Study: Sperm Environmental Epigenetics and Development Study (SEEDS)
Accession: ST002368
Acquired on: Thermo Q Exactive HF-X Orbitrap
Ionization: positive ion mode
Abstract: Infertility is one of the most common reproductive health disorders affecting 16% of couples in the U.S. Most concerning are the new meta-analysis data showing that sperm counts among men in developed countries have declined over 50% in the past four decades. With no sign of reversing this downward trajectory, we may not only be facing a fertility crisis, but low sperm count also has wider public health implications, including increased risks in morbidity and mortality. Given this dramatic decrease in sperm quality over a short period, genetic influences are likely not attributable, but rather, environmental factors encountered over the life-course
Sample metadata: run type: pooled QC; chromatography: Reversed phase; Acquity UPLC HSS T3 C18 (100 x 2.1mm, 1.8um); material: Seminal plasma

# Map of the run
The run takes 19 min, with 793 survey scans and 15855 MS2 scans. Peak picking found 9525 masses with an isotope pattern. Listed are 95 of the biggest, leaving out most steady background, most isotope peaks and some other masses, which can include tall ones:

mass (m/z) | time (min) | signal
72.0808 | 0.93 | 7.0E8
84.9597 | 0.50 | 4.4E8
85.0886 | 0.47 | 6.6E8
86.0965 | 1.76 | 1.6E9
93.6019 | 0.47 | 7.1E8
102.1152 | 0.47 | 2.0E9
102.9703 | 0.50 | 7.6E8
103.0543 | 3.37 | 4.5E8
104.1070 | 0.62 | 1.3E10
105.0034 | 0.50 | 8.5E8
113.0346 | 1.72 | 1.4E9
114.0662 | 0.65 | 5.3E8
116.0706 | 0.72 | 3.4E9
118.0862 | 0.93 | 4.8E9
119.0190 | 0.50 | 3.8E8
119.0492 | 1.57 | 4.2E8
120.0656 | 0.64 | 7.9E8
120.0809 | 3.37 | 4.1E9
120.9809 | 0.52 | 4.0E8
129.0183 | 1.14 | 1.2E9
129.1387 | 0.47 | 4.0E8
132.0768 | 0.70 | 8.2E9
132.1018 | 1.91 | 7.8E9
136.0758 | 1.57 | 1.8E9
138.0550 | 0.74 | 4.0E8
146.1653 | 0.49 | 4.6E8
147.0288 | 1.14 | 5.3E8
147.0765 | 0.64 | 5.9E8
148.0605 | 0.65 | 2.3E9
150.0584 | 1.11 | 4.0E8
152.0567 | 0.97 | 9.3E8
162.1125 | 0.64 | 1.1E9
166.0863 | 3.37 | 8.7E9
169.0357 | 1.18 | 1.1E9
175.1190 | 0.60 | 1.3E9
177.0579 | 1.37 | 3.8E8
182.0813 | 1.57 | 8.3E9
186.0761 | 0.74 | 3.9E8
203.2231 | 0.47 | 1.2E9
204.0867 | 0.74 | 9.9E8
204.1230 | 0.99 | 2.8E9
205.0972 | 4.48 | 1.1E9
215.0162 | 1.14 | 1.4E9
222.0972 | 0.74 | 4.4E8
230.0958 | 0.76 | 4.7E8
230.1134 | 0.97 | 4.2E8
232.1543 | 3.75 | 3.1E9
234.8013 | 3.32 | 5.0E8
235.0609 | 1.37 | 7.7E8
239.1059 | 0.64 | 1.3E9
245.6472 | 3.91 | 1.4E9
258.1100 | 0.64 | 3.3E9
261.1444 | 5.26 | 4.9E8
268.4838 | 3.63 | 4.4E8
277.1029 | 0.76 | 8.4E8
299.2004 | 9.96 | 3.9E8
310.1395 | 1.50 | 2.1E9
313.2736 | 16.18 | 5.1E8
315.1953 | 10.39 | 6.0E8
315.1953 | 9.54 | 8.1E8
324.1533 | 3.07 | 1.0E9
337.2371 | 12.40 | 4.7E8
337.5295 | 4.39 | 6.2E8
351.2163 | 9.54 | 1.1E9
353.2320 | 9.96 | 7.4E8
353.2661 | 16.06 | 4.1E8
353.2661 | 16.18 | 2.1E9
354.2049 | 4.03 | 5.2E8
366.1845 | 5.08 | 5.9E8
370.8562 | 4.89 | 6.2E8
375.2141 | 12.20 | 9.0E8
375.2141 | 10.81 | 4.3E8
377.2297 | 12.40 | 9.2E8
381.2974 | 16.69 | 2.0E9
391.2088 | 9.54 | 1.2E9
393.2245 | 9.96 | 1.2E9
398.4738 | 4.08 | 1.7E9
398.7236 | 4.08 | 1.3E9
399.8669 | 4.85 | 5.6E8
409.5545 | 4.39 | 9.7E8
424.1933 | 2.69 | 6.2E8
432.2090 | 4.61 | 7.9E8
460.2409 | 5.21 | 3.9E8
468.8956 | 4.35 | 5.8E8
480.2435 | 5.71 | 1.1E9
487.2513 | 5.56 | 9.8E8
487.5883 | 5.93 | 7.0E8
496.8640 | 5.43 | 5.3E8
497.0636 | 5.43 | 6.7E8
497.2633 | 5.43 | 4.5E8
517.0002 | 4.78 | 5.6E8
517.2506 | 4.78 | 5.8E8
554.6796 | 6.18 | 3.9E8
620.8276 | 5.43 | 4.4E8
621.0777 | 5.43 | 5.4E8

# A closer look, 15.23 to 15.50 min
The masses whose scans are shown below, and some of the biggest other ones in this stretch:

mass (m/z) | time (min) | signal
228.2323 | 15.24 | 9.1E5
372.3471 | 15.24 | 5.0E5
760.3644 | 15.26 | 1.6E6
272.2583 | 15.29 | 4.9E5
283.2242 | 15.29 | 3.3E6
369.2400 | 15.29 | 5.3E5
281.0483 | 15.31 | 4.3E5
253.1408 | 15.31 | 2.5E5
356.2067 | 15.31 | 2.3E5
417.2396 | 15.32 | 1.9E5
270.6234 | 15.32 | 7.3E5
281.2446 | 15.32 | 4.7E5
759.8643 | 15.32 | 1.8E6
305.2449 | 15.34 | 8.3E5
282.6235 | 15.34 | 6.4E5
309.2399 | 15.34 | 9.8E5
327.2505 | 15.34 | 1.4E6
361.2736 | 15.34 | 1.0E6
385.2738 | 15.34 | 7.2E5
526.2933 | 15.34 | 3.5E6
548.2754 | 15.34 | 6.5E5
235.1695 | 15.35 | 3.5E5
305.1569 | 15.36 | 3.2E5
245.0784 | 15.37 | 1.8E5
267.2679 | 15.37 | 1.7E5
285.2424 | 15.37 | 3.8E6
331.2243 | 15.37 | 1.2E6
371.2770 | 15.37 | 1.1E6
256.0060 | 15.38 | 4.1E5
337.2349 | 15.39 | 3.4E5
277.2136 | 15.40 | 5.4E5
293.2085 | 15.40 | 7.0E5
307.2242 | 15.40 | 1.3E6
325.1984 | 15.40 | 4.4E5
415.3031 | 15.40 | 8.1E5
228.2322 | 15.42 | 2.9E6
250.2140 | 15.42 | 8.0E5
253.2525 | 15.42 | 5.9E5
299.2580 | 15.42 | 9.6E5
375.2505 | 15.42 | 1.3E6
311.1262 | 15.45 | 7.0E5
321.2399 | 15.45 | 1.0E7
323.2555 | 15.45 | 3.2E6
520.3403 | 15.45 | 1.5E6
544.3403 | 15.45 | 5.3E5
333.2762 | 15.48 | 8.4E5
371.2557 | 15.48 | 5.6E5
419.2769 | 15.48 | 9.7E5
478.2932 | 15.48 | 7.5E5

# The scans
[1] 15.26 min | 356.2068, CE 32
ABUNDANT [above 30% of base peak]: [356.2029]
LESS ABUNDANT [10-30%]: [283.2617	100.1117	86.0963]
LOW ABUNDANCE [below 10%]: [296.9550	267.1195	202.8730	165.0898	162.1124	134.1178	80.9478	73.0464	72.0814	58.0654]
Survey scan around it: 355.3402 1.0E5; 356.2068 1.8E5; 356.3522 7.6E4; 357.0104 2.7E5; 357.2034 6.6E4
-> Low-mass fragments fit 162.1124 C7H16NO3+, 134.1178 C6H16NO2+, 100.1117 C6H14N+, 86.0963 C5H12N+, 72.0814 C4H10N+, 58.0654 C3H8N+. Often a marker: 86.0963 (leucine or isoleucine immonium); isomers are possible.

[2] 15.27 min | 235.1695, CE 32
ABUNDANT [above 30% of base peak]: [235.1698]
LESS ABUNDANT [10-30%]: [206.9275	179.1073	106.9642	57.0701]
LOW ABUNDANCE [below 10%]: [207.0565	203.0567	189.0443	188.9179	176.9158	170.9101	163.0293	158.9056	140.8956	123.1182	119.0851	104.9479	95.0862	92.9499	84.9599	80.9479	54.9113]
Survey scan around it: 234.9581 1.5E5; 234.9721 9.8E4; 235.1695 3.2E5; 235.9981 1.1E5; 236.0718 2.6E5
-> The ion is C15H23O2+. The spectrum may be mixed.

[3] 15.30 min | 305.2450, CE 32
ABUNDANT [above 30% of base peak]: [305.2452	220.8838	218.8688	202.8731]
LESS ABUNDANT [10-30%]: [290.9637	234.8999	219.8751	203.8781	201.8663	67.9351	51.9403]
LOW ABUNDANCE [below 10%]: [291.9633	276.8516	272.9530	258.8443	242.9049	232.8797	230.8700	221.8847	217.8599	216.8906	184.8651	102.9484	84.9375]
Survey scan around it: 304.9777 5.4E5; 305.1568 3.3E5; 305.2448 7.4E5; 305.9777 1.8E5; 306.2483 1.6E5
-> The ion is C18H34NaO2+. This ion alone may not settle the call. Some main peaks are unassigned, so the spectrum may be mixed. The spectrum may be mixed.

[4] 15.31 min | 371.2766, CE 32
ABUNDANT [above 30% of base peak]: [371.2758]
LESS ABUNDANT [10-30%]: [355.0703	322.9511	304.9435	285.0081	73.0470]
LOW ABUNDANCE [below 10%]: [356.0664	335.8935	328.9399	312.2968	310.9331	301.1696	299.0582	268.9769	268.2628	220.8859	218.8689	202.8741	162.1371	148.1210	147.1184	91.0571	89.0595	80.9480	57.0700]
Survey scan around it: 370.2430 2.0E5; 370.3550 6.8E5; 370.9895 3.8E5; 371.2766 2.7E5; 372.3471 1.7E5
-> Low-mass fragments fit 89.0595 C4H9O2+, 57.0700 C4H9+. The spectrum may be mixed.

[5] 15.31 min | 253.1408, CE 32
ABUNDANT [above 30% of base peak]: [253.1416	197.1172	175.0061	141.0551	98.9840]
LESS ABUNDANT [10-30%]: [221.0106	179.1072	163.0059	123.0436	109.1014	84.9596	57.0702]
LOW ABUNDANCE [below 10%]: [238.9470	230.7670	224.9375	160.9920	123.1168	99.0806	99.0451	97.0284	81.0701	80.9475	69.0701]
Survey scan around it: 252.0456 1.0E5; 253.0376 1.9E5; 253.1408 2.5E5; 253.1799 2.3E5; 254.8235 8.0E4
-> Tentative composition C12H22NaO4+. This spectrum alone may not be enough to confirm it. The spectrum may be mixed.
Annotated peaks: 57.0702 C4H9+; 69.0701 C5H9+; 81.0701 C6H9+; 97.0284 C5H5O2+; 99.0806 C6H11O+; 109.1014 C8H13+; 123.0436 C7H7O2+; 123.1168 C9H15+; 141.0551 C7H9O3+; 179.1072 C11H15O2+; 197.1172 C11H17O3+; 253.1416 precursor

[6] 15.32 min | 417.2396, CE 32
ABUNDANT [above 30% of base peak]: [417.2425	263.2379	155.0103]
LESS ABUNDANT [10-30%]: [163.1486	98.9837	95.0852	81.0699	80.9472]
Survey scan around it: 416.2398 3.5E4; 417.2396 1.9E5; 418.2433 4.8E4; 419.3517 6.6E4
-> Candidate ion formulas, none certain: C21H38O6P+, score 0.70. If right, neutral C21H37O6P, [M+H]+. Assuming C21H38O6P+: assigned ions: 263.2379 C18H31O+, 163.1486 C12H19+, 155.0103 C3H8O5P+, 98.9837 H4O4P+, 95.0852 C7H11+, 81.0699 C6H9+.

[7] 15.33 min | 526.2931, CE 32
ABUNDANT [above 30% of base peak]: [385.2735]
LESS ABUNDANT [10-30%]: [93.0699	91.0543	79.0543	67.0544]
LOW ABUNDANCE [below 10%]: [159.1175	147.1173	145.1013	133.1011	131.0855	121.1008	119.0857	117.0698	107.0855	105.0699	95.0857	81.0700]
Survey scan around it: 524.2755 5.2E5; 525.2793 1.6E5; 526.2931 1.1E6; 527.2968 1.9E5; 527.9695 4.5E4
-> LPE 22:6, C27H44NO7P, [M+H]+; lysophosphatidylethanolamine by its class-specific fragments.
Annotated peaks: 67.0544 C5H7+; 79.0543 C6H7+; 81.0700 C6H9+; 91.0543 C7H7+; 93.0699 C7H9+; 95.0857 C7H11+; 105.0699 C8H9+; 107.0855 C8H11+; 117.0698 C9H9+; 119.0857 C9H11+; 131.0855 C10H11+; 133.1011 C10H13+; 145.1013 C11H13+; 385.2735 C25H37O3+

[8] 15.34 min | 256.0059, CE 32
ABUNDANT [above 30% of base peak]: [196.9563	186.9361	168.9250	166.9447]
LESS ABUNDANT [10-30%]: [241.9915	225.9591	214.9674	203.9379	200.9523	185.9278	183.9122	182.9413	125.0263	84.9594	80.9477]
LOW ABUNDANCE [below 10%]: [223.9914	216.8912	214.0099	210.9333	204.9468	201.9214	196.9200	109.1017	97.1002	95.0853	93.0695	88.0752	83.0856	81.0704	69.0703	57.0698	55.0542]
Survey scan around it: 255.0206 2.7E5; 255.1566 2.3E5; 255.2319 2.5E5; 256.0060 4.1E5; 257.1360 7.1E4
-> Reads as inorganic or metal-containing ion.

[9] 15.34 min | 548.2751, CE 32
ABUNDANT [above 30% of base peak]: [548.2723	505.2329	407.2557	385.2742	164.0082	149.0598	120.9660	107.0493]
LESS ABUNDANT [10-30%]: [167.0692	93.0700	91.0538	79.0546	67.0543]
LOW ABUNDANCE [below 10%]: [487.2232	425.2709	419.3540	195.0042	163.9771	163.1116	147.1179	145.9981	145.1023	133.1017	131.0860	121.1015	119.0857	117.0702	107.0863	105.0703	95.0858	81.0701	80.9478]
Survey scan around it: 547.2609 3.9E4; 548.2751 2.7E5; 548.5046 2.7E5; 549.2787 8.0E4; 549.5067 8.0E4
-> Appears at about the same time as scan 7, and together they fit one molecule, C27H44NO7P, as [M+H]+ there and [M+Na]+ here. Tentatively the lipid LPE 22:6 (C27H44NO7P, [M+Na]+).
Annotated peaks: 67.0543 C5H7+; 79.0546 C6H7+; 81.0701 C6H9+; 91.0538 C7H7+; 93.0700 C7H9+; 95.0858 C7H11+; 105.0703 C8H9+; 107.0493 C7H7O+; 107.0863 C8H11+; 119.0857 C9H11+; 131.0860 C10H11+; 133.1017 C10H13+; 145.1023 C11H13+; 145.9981 C2H6NNaO3P+; 149.0598 C9H9O2+; 163.1116 C11H15O+; 164.0082 C2H8NNaO4P+; 385.2742 C25H37O3+; 407.2557 C25H36NaO3+; 487.2232 C25H37NaO6P+ loss of C2H7NO; 505.2329 C25H39NaO7P+ loss of C2H5N; 548.2723 precursor

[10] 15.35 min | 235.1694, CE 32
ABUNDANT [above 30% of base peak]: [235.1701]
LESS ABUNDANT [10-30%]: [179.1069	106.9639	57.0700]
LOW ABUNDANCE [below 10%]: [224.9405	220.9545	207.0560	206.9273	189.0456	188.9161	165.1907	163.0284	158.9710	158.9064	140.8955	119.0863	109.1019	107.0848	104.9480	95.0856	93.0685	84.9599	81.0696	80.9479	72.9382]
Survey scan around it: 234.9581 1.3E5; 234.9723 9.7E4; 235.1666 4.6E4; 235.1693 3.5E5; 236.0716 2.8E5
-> The ion is C15H23O2+. The spectrum may be mixed.

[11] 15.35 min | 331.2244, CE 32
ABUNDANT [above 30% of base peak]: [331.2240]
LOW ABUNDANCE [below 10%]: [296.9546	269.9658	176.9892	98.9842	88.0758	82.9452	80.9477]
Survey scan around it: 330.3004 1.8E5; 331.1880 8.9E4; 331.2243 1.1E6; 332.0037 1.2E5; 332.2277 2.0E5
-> Tentative composition C19H32NaO3+. This ion alone may not settle the call.

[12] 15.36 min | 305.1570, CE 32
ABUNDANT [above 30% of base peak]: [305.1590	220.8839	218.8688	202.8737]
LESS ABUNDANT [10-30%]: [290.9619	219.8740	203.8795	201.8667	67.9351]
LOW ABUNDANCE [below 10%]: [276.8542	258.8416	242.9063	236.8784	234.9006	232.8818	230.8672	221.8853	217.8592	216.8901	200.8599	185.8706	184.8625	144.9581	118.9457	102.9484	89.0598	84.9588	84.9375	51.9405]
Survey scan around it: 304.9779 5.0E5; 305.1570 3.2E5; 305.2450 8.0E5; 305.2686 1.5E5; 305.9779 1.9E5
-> Tentative composition C18H25O2S+. This scan alone may not settle the call. Some main peaks are unassigned, so the spectrum may be mixed. The spectrum may be mixed.

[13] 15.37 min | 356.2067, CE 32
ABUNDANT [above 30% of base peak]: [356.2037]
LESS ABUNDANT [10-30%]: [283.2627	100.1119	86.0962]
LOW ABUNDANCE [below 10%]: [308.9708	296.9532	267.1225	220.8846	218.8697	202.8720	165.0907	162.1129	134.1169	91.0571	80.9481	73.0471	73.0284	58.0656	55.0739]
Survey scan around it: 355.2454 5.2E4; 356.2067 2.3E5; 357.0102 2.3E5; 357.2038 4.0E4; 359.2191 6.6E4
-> Low-mass fragments fit 162.1129 C7H16NO3+, 100.1119 C6H14N+, 86.0962 C5H12N+, 73.0284 C3H5O2+, 58.0656 C3H8N+. Often a marker: 86.0962 (leucine or isoleucine immonium); isomers are possible.

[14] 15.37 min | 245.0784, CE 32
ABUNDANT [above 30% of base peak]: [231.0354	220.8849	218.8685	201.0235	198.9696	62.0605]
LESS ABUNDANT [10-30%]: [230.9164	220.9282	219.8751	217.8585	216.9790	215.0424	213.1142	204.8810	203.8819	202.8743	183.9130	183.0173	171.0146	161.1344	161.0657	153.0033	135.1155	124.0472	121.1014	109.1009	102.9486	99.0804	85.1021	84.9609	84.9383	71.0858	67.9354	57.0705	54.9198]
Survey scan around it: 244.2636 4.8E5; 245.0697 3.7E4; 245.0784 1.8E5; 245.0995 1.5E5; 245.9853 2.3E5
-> Low-mass fragments fit 121.1014 C9H13+, 109.1009 C8H13+, 99.0804 C6H11O+, 71.0858 C5H11+, 62.0605 C2H8NO+, 57.0705 C4H9+. The spectrum may be mixed.

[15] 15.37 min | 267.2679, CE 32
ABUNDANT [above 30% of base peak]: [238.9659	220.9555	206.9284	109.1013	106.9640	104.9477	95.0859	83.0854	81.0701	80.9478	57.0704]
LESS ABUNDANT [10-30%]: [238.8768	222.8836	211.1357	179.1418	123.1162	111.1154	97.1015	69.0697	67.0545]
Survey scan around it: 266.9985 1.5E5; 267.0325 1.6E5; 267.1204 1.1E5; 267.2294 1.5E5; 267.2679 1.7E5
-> Tentative composition C18H35O+. The spectrum may be mixed.

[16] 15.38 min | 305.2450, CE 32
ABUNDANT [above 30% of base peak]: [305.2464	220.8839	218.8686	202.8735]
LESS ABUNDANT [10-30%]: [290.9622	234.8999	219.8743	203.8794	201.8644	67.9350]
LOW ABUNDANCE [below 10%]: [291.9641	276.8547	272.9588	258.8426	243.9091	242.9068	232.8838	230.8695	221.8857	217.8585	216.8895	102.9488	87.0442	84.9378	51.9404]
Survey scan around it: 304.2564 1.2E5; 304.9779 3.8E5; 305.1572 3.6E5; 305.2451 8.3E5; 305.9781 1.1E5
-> The ion is C18H34NaO2+. This ion alone may not settle the call. Some main peaks are unassigned, so the spectrum may be mixed. The spectrum may be mixed.

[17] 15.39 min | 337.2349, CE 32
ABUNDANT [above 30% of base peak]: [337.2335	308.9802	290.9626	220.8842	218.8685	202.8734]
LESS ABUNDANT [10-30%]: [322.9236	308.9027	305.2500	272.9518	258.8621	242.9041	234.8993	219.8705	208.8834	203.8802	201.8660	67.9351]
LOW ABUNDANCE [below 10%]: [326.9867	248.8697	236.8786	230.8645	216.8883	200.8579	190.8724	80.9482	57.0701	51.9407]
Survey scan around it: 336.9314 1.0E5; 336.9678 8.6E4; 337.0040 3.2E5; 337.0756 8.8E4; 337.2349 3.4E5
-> Tentative composition C18H34NaO4+. This ion alone may not settle the call. Some main peaks are unassigned, so the spectrum may be mixed. The spectrum may be mixed.

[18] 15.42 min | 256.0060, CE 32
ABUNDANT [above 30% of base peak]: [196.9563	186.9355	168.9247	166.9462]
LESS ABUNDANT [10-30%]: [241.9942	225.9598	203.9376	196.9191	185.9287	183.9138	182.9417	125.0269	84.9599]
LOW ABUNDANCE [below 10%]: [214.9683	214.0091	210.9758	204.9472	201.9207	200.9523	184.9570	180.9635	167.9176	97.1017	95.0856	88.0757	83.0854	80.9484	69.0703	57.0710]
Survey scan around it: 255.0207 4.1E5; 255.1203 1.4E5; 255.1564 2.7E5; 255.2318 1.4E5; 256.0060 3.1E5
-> Reads as inorganic or metal-containing ion.

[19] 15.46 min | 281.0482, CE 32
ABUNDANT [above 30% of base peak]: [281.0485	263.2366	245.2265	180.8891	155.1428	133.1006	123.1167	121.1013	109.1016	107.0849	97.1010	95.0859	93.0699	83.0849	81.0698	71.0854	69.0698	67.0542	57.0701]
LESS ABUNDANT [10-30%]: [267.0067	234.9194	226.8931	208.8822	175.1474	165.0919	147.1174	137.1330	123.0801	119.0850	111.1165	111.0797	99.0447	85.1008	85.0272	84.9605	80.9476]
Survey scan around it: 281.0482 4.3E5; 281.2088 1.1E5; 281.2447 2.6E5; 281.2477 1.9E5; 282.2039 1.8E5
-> Low-mass fragments fit 99.0447 C5H7O2+, 95.0859 C7H11+, 93.0699 C7H9+, 81.0698 C6H9+, 71.0854 C5H11+, 69.0698 C5H9+, 67.0542 C5H7+, 57.0701 C4H9+. The spectrum may be mixed.

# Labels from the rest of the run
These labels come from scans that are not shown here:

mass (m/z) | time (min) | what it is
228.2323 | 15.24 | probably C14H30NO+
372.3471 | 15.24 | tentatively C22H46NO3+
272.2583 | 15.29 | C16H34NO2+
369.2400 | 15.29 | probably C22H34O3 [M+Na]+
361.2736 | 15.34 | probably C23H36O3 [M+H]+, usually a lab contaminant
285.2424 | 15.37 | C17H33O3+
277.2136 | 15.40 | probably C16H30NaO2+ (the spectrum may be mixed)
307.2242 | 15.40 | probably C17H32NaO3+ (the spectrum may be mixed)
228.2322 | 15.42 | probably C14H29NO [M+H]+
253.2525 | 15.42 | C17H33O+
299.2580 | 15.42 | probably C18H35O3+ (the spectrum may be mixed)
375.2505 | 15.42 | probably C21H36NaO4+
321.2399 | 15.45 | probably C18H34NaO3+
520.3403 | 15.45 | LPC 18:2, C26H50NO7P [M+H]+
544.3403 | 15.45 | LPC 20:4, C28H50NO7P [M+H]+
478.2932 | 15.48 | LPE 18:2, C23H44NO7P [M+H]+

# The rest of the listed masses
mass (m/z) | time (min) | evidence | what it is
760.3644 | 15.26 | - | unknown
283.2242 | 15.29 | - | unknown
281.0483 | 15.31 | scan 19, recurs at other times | unknown (perhaps background, or a peak's tail)
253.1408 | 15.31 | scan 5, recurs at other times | tentatively C12H22NaO4+ (the spectrum may be mixed) (perhaps background, or a peak's tail)
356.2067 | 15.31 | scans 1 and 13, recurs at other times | unknown (perhaps background, or a peak's tail)
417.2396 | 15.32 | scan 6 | unknown
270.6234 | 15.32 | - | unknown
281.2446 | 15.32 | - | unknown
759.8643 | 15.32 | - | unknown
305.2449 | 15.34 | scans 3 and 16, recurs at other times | probably C18H34NaO2+ (the spectrum may be mixed) (perhaps background, or a peak's tail)
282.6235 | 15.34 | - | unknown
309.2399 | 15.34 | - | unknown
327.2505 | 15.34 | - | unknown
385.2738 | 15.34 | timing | probably an in-source fragment of the molecule that gives 526.2933 (LPE 22:6)
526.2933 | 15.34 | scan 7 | LPE 22:6, C27H44NO7P [M+H]+
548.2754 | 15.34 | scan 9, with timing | probably [M+Na]+ of the molecule that gives 526.2933 (LPE 22:6)
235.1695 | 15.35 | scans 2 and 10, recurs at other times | probably C15H23O2+ (the spectrum may be mixed) (perhaps background, or a peak's tail)
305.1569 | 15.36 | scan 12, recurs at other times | tentatively C18H25O2S+ (the spectrum may be mixed) (perhaps background, or a peak's tail)
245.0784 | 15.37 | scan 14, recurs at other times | unknown (perhaps background, or a peak's tail)
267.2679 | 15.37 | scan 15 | tentatively C18H35O+ (the spectrum may be mixed)
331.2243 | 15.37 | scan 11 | tentatively C19H32NaO3+
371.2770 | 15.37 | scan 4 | unknown
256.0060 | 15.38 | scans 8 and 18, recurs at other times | probably an inorganic or metal-containing ion (perhaps background, or a peak's tail)
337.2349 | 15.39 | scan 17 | tentatively C18H34NaO4+ (the spectrum may be mixed)
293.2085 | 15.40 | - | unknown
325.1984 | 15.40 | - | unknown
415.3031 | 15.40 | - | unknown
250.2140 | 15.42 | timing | probably [M+Na]+ of the molecule that gives 228.2322 (C14H29NO)
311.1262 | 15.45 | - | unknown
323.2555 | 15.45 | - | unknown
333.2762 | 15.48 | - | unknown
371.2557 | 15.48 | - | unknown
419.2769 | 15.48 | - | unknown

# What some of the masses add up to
- At 15.34 min, 3 masses probably come from one molecule, LPE 22:6 (C27H44NO7P): 526.2933 [M+H]+, 548.2754 [M+Na]+ and 385.2738 fragment.
- At 15.42 min, 2 masses probably come from one molecule, C14H29NO: 228.2322 [M+H]+ and 250.2140 [M+Na]+.